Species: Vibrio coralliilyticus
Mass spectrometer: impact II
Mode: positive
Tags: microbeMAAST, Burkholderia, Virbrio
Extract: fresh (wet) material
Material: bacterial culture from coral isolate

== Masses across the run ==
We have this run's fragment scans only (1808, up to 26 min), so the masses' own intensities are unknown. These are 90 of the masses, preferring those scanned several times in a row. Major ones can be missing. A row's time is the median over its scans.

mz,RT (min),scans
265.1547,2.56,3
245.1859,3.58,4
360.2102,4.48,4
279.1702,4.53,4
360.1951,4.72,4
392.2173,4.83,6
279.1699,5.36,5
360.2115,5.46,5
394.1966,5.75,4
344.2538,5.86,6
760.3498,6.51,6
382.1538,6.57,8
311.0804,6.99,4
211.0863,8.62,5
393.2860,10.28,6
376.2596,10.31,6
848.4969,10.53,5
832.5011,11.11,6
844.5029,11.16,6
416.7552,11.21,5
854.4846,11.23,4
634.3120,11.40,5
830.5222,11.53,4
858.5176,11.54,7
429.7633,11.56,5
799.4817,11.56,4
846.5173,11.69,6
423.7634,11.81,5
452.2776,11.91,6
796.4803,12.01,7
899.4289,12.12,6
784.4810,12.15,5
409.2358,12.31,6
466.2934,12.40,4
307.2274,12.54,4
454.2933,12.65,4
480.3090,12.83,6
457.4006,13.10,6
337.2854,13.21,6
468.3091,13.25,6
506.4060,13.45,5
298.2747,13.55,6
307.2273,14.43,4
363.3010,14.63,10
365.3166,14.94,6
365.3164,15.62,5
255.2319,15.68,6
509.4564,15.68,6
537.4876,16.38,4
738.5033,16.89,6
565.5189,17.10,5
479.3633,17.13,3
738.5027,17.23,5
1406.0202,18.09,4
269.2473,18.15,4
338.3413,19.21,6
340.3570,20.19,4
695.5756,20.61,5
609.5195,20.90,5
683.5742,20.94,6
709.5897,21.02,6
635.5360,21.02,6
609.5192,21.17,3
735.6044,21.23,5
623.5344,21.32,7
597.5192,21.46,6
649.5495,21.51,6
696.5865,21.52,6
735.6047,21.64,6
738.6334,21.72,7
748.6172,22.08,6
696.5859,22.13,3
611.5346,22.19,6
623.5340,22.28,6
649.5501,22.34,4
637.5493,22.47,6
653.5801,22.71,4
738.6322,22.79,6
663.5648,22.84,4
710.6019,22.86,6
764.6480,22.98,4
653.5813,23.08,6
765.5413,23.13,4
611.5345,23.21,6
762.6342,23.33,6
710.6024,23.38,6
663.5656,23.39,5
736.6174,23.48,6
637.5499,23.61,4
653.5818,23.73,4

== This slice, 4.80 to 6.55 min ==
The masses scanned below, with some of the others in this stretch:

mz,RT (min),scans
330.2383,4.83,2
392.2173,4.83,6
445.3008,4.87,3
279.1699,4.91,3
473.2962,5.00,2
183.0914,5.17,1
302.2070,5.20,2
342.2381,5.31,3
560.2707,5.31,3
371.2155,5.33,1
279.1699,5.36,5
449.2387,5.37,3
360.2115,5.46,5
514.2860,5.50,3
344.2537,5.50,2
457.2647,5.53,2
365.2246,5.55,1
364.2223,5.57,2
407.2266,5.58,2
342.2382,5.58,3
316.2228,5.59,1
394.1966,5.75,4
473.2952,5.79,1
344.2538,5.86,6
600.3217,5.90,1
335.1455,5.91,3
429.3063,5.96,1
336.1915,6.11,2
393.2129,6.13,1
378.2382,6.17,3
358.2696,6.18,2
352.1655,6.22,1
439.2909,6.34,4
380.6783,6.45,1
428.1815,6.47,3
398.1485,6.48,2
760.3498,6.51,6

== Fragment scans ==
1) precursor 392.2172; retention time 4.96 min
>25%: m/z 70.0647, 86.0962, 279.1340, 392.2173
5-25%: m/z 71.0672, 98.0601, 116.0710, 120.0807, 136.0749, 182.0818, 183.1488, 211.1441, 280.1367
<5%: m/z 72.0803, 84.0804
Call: Tentatively Ile-Pro-Tyr, CCC(C)C(N)C(=O)N1CCCC1C(=O)NC(Cc1ccc(O)cc1)C(=O)O or a related isomer (C20H29N3O5, [M+H]+). (p = 0.53). Likely class: Carboxylic acids and derivatives.
Fragment ions: 70.0647 C4H8N+; 72.0803 C4H10N+; 84.0804 C5H10N+; 86.0962 C5H12N+; 98.0601 C5H8NO+; 116.0710 C5H10NO2+; 120.0807 C8H10N+; 136.0749 C8H10NO+; 182.0818 C9H12NO3+; 183.1488 C10H19N2O+; 211.1441 C11H19N2O2+; 279.1340 C14H19N2O4+; 392.2173 C20H30N3O5+ precursor
Candidates for C20H29N3O5 [M+H]+, with the chance of each: Ile-Pro-Tyr, CCC(C)C(N)C(=O)N1CCCC1C(=O)NC(Cc1ccc(O)cc1)C(=O)O 29%; Leu-Pro-Tyr, CC(C)CC(N)C(=O)N1CCCC1C(=O)NC(Cc1ccc(O)cc1)C(=O)O 15%; none of these 56%

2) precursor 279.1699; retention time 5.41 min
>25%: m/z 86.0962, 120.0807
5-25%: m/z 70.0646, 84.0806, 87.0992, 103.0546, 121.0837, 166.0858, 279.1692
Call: Level 2: H-Leu-Phe-OH | C15H22N2O3 | [M+H]+ | CC(C)CC(N)C(=O)NC(Cc1ccccc1)C(=O)O The spectrum does not separate it from H-Phe-Leu-OH (CC(C)CC(NC(=O)C(N)Cc1ccccc1)C(=O)O). (Carboxylic acids and derivatives).
Fragment ions: 84.0806 C5H10N+; 86.0962 C5H12N+; 103.0546 C8H7+; 120.0807 C8H10N+; 166.0858 C9H12NO2+; 279.1692 C15H23N2O3+ precursor

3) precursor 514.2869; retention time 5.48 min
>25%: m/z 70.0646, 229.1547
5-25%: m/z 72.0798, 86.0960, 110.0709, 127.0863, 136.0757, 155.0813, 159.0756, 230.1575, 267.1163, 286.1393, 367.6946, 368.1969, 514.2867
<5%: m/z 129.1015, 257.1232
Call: Likely formula C23H39N5O8 ([M+H]+, ion C23H40N5O8+). (p = 0.90). Likely class: Polypeptides.
Fragment ions: 70.0646 C4H8N+; 72.0798 C4H10N+; 86.0960 C5H12N+; 110.0709 C5H8N3+; 127.0863 C6H11N2O+; 129.1015 C6H13N2O+; 136.0757 C8H10NO+; 155.0813 C7H11N2O2+; 159.0756 C6H11N2O3+; 229.1547 C11H21N2O3+; 286.1393 C12H20N3O5+; 368.1969 C21H26N3O3+; 514.2867 C23H40N5O8+ precursor

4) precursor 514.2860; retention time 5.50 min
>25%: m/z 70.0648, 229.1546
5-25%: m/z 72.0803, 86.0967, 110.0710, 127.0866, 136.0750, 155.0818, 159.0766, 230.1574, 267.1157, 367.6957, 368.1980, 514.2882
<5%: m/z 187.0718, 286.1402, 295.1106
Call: Likely formula C23H39N5O8 ([M+H]+, ion C23H40N5O8+). (p = 0.91). Likely class: Polypeptides.
Fragment ions: 70.0648 C4H8N+; 72.0803 C4H10N+; 86.0967 C5H12N+; 110.0710 C5H8N3+; 127.0866 C6H11N2O+; 136.0750 C8H10NO+; 155.0818 C7H11N2O2+; 159.0766 C6H11N2O3+; 187.0718 C7H11N2O4+; 229.1546 C11H21N2O3+; 286.1402 C12H20N3O5+; 368.1980 C21H26N3O3+; 514.2882 C23H40N5O8+ precursor

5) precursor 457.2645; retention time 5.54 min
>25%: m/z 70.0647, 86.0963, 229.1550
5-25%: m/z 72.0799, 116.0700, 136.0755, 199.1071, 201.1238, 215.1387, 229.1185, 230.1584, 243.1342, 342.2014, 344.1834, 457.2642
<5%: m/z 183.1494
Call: Likely formula C21H36N4O7 ([M+H]+, ion C21H37N4O7+). (p = 0.97). Likely class: Polypeptides.
Fragment ions: 70.0647 C4H8N+; 72.0799 C4H10N+; 86.0963 C5H12N+; 116.0700 C5H10NO2+; 136.0755 C8H10NO+; 183.1494 C10H19N2O+; 199.1071 C9H15N2O3+; 201.1238 C9H17N2O3+; 215.1387 C10H19N2O3+; 229.1185 C10H17N2O4+; 229.1550 C11H21N2O3+; 243.1342 C11H19N2O4+; 342.2014 C16H28N3O5+; 457.2642 C21H37N4O7+ precursor

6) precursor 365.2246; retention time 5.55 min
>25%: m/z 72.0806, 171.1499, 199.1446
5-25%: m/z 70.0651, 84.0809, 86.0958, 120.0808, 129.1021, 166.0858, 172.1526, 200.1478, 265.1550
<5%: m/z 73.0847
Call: Tentatively Val-Val-Phe, CC(C)C(N)C(=O)NC(C(=O)NC(Cc1ccccc1)C(=O)O)C(C)C or a related isomer (C19H29N3O4, [M+H]+). What was isolated is the M+1 isotope of that ion. (p = 0.61)

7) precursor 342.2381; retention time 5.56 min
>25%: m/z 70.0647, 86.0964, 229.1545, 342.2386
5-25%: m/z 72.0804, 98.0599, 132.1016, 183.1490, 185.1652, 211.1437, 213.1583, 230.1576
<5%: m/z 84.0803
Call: C17H31N3O4, seen as [M+H]+. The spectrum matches diprotin A, CCC(C)C(N)C(=O)N1CCCC1C(=O)NC(C(=O)O)C(C)CC (MSI level 2). No standard was run, so an isomer is possible.
Fragment ions: 70.0647 C4H8N+; 72.0804 C4H10N+; 84.0803 C5H10N+; 86.0964 C5H12N+; 98.0599 C5H8NO+; 132.1016 C6H14NO2+; 183.1490 C10H19N2O+; 211.1437 C11H19N2O2+; 229.1545 C11H21N2O3+; 342.2386 C17H32N3O4+ precursor

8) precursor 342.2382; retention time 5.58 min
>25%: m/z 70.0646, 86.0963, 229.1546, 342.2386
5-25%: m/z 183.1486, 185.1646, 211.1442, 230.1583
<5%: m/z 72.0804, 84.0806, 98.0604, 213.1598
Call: Level 2: diprotin A | C17H31N3O4 | [M+H]+ | CCC(C)C(N)C(=O)N1CCCC1C(=O)NC(C(=O)O)C(C)CC A positional isomer or stereoisomer could give the same spectrum.
Fragment ions: 70.0646 C4H8N+; 72.0804 C4H10N+; 84.0806 C5H10N+; 86.0963 C5H12N+; 98.0604 C5H8NO+; 183.1486 C10H19N2O+; 211.1442 C11H19N2O2+; 229.1546 C11H21N2O3+; 342.2386 C17H32N3O4+ precursor

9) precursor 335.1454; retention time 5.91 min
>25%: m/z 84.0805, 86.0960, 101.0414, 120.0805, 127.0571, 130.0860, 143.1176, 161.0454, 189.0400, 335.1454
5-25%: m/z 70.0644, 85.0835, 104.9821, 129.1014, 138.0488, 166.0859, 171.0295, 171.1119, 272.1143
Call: Tentatively Lipoyllysine, NC(CCCCNC(=O)CCCCC1CCSS1)C(=O)O (C14H26N2O3S2, [M+H]+). (p = 0.64). Likely class: Dithiolanes.
Fragment ions: 70.0644 C4H8N+; 84.0805 C5H10N+; 86.0960 C5H12N+; 101.0414 C5H9S+; 104.9821 C3H5S2+; 120.0805 C8H10N+; 127.0571 C7H11S+; 129.1014 C6H13N2O+; 130.0860 C6H12NO2+; 143.1176 C7H15N2O+; 161.0454 C7H13S2+; 166.0859 C9H12NO2+; 171.0295 C8H11S2+; 171.1119 C8H15N2O2+; 189.0400 C8H13OS2+; 272.1143 C13H22NOS2+ (loss of CH5NO2); 335.1454 C14H27N2O3S2+ precursor
Candidates for C14H26N2O3S2 [M+H]+, with the chance of each: Lipoyllysine, NC(CCCCNC(=O)CCCCC1CCSS1)C(=O)O 64%; 6-amino-2-[5-(dithiolan-3-yl)pentanoylamino]hexanoic acid, NCCCCC(NC(=O)CCCCC1CCSS1)C(=O)O 5%; none of these 31%

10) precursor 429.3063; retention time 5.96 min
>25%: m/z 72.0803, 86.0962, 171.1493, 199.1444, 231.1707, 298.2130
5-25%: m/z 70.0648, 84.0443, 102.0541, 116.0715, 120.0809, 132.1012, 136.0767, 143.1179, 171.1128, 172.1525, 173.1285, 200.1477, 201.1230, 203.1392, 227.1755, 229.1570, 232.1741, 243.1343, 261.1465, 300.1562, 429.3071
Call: Likely formula C21H40N4O5 ([M+H]+, ion C21H41N4O5+). A better scan would help confirm this. (p = 0.86).
Fragment ions: 70.0648 C4H8N+; 72.0803 C4H10N+; 84.0443 C4H6NO+; 86.0962 C5H12N+; 102.0541 C4H8NO2+; 116.0715 C5H10NO2+; 120.0809 C8H10N+; 132.1012 C6H14NO2+; 136.0767 C8H10NO+; 143.1179 C7H15N2O+; 171.1128 C8H15N2O2+; 171.1493 C9H19N2O+; 173.1285 C8H17N2O2+; 199.1444 C10H19N2O2+; 201.1230 C9H17N2O3+; 203.1392 C9H19N2O3+; 227.1755 C12H23N2O2+; 231.1707 C11H23N2O3+; 243.1343 C11H19N2O4+; 261.1465 C11H21N2O5+; 298.2130 C15H28N3O3+; 300.1562 C13H22N3O5+; 429.3071 C21H41N4O5+ precursor

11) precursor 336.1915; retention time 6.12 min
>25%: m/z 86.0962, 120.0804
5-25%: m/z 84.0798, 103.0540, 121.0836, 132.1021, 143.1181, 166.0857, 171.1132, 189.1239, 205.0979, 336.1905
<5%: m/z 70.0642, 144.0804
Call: Tentatively Gly-Leu-Phe, CC(C)CC(NC(=O)CN)C(=O)NC(Cc1ccccc1)C(=O)O or a related isomer (C17H25N3O4, [M+H]+). (p = 0.51).
Fragment ions: 70.0642 C4H8N+; 84.0798 C5H10N+; 86.0962 C5H12N+; 103.0540 C8H7+; 120.0804 C8H10N+; 132.1021 C6H14NO2+; 143.1181 C7H15N2O+; 144.0804 C10H10N+; 166.0857 C9H12NO2+; 171.1132 C8H15N2O2+; 189.1239 C8H17N2O3+; 205.0979 C11H13N2O2+; 336.1905 C17H26N3O4+ precursor
Candidates for C17H25N3O4 [M+H]+, with the chance of each: Gly-Leu-Phe, CC(C)CC(NC(=O)CN)C(=O)NC(Cc1ccccc1)C(=O)O 29%; Gly-Phe-Leu, CC(C)CC(NC(=O)C(Cc1ccccc1)NC(=O)CN)C(=O)O 5%; Gly-Phe-Ile, CCC(C)C(NC(=O)C(Cc1ccccc1)NC(=O)CN)C(=O)O 5%; Gly-Ile-Phe, CCC(C)C(NC(=O)CN)C(=O)NC(Cc1ccccc1)C(=O)O 5%; none of these 56%

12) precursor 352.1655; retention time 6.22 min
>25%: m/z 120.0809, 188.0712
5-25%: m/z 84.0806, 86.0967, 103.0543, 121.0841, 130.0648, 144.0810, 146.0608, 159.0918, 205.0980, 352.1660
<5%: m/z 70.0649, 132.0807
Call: Neutral formula C20H21N3O3 ([M+H]+); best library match H-phe-trp-oh, SMILES C(=O)(NC(Cc1c[nH]c2ccccc12)C(=O)O)C(N)Cc1ccccc1. Compound class: Organic acids and derivatives > Carboxylic acids and derivatives.
Fragment ions: 70.0649 C4H8N+; 84.0806 C5H10N+; 86.0967 C5H12N+; 103.0543 C8H7+; 120.0809 C8H10N+ phenylalanine immonium; 130.0648 C9H8N+ indolylmethyl (quinolinium); 132.0807 C9H10N+ (piece *Cc1c[nH]c2ccccc12); 144.0810 C10H10N+; 146.0608 C9H8NO+; 159.0918 C10H11N2+ tryptophan immonium; 188.0712 C11H10NO2+ (piece *C(Cc1c[nH]c2ccccc12)C(=O)O); 205.0980 C11H13N2O2+ (piece *NC(Cc1c[nH]c2ccccc12)C(=O)O); 352.1660 C20H22N3O3+ precursor

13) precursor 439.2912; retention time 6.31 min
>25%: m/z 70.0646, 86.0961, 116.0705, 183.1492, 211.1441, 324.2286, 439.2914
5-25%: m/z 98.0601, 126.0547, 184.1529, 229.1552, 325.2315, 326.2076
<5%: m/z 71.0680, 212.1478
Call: Likely formula C22H38N4O5 ([M+H]+, ion C22H39N4O5+). (p = 0.96). Likely class: Polypeptides.
Fragment ions: 70.0646 C4H8N+; 86.0961 C5H12N+; 98.0601 C5H8NO+; 116.0705 C5H10NO2+; 126.0547 C6H8NO2+; 183.1492 C10H19N2O+; 211.1441 C11H19N2O2+; 229.1552 C11H21N2O3+; 324.2286 C17H30N3O3+; 326.2076 C16H28N3O4+; 439.2914 C22H39N4O5+ precursor
Candidates for C22H38N4O5 [M+H]+, with the chance of each: CC(C)CC(N)C(=O)N1CCCC1C(=O)N1CCCC1C(=O)NC(CC(C)C)C(=O)O 4%; CCC(C)C(NC(=O)C1CCCN1C(=O)C1CCCN1C(=O)C(N)CC(C)C)C(=O)O (in silico) 4%; CCC(C)C(N)C(=O)N1CCCC1C(=O)N1CCCC1C(=O)NC(C(=O)O)C(C)CC (in silico) 3%; CCC(C)C(N)C(=O)N1CCCC1C(=O)N1CCCC1C(=O)NC(CC(C)C)C(=O)O (in silico) 3%; none of these 86%

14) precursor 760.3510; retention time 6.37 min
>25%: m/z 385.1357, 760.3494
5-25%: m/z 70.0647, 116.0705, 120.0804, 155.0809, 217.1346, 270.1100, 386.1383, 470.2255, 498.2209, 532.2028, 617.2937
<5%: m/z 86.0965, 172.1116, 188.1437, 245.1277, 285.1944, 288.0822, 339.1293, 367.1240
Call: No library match. Formula: undetermined. By mass alone: 120.0804 C8H10N+, 116.0705 C5H10NO2+, 86.0965 C5H12N+, 70.0647 C4H8N+. Often a marker: 120.0804 (phenylalanine immonium), 70.0647 (proline immonium); isomers are possible.

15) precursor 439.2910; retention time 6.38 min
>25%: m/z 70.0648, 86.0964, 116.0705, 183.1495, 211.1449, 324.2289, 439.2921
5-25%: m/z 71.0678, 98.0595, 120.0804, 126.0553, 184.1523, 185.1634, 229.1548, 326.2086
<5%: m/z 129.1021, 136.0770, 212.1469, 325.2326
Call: Likely formula C22H38N4O5 ([M+H]+, ion C22H39N4O5+). (p = 0.96). Likely class: Polypeptides.
Fragment ions: 70.0648 C4H8N+; 86.0964 C5H12N+; 98.0595 C5H8NO+; 116.0705 C5H10NO2+; 120.0804 C8H10N+; 126.0553 C6H8NO2+; 129.1021 C6H13N2O+; 183.1495 C10H19N2O+; 211.1449 C11H19N2O2+; 229.1548 C11H21N2O3+; 324.2289 C17H30N3O3+; 326.2086 C16H28N3O4+; 439.2921 C22H39N4O5+ precursor
Candidates for C22H38N4O5 [M+H]+, with the chance of each: CC(C)CC(N)C(=O)N1CCCC1C(=O)N1CCCC1C(=O)NC(CC(C)C)C(=O)O 4%; CCC(C)C(NC(=O)C1CCCN1C(=O)C1CCCN1C(=O)C(N)CC(C)C)C(=O)O (in silico) 4%; CCC(C)C(N)C(=O)N1CCCC1C(=O)N1CCCC1C(=O)NC(C(=O)O)C(C)CC (in silico) 3%; CCC(C)C(N)C(=O)N1CCCC1C(=O)N1CCCC1C(=O)NC(CC(C)C)C(=O)O (in silico) 3%; none of these 86%

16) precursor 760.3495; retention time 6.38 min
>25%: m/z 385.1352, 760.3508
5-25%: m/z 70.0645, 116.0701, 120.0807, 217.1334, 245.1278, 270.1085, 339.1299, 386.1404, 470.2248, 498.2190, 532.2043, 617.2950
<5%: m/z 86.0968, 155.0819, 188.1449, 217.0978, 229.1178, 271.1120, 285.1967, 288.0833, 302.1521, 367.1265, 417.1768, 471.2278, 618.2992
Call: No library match. Formula: undetermined. By mass alone: 120.0807 C8H10N+, 116.0701 C5H10NO2+, 86.0968 C5H12N+, 70.0645 C4H8N+. Often a marker: 120.0807 (phenylalanine immonium), 70.0645 (proline immonium); isomers are possible.

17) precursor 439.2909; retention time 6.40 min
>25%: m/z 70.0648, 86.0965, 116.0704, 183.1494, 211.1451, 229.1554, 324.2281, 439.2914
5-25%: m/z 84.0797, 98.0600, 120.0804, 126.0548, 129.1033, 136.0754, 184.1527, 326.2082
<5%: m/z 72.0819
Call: Likely formula C22H38N4O5 ([M+H]+, ion C22H39N4O5+). (p = 0.96). Likely class: Polypeptides.
Fragment ions: 70.0648 C4H8N+; 72.0819 C4H10N+; 84.0797 C5H10N+; 86.0965 C5H12N+; 98.0600 C5H8NO+; 116.0704 C5H10NO2+; 120.0804 C8H10N+; 126.0548 C6H8NO2+; 129.1033 C6H13N2O+; 136.0754 C8H10NO+; 183.1494 C10H19N2O+; 211.1451 C11H19N2O2+; 229.1554 C11H21N2O3+; 324.2281 C17H30N3O3+; 326.2082 C16H28N3O4+; 439.2914 C22H39N4O5+ precursor
Candidates for C22H38N4O5 [M+H]+, with the chance of each: CC(C)CC(N)C(=O)N1CCCC1C(=O)N1CCCC1C(=O)NC(CC(C)C)C(=O)O 4%; CCC(C)C(NC(=O)C1CCCN1C(=O)C1CCCN1C(=O)C(N)CC(C)C)C(=O)O (in silico) 4%; CCC(C)C(N)C(=O)N1CCCC1C(=O)N1CCCC1C(=O)NC(C(=O)O)C(C)CC (in silico) 3%; CCC(C)C(N)C(=O)N1CCCC1C(=O)N1CCCC1C(=O)NC(CC(C)C)C(=O)O (in silico) 3%; none of these 86%

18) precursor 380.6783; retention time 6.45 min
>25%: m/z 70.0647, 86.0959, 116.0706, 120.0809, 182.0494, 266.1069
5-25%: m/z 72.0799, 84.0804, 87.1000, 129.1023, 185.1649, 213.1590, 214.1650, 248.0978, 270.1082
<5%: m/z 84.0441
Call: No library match. Formula: undetermined. By mass alone: 120.0809 C8H10N+, 116.0706 C5H10NO2+, 86.0959 C5H12N+, 84.0804 C5H10N+, 72.0799 C4H10N+, 70.0647 C4H8N+. Often a marker: 120.0809 (phenylalanine immonium), 86.0959 (leucine or isoleucine immonium), 70.0647 (proline immonium); isomers are possible.

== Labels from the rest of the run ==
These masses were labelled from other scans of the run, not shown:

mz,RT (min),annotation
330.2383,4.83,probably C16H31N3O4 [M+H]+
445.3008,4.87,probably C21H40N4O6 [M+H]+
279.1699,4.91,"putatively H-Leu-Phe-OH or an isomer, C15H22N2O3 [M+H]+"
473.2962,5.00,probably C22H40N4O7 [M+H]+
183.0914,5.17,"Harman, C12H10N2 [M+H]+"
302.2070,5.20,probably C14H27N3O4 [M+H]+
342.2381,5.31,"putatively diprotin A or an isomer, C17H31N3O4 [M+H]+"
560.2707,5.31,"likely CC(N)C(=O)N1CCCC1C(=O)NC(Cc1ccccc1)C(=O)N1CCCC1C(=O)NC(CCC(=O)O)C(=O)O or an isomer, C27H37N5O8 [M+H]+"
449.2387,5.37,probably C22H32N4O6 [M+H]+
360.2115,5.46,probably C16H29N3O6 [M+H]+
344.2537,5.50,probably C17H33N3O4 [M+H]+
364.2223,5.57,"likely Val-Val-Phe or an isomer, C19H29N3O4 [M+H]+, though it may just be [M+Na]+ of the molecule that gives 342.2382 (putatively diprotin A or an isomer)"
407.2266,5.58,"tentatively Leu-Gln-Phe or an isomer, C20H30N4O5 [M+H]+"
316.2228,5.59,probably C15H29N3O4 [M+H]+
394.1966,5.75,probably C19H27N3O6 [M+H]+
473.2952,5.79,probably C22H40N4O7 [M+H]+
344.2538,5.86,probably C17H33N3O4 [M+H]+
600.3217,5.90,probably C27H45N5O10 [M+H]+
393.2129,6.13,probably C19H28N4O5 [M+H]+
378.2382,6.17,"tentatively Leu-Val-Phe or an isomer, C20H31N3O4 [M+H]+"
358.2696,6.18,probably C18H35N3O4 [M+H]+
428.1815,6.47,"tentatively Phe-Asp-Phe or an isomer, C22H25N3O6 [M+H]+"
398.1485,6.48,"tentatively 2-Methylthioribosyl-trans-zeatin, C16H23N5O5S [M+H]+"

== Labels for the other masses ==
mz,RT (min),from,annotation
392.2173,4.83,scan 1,"tentatively Ile-Pro-Tyr or an isomer, C20H29N3O5 [M+H]+"
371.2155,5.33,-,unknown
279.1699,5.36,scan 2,"putatively H-Leu-Phe-OH or an isomer, C15H22N2O3 [M+H]+"
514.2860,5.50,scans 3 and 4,probably C23H39N5O8 [M+H]+
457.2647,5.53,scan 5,probably C21H36N4O7 [M+H]+
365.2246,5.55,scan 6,perhaps an isotope peak of C19H30N3O4+
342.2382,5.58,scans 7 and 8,"putatively diprotin A or an isomer, C17H31N3O4 [M+H]+"
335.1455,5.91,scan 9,"tentatively Lipoyllysine, C14H26N2O3S2 [M+H]+"
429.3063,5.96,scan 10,probably C21H40N4O5 [M+H]+
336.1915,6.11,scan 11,"tentatively Gly-Leu-Phe or an isomer, C17H25N3O4 [M+H]+"
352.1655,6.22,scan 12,"putatively H-phe-trp-oh, C20H21N3O3 [M+H]+"
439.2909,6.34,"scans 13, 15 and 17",probably C22H38N4O5 [M+H]+
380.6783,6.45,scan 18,unknown
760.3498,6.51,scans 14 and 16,unknown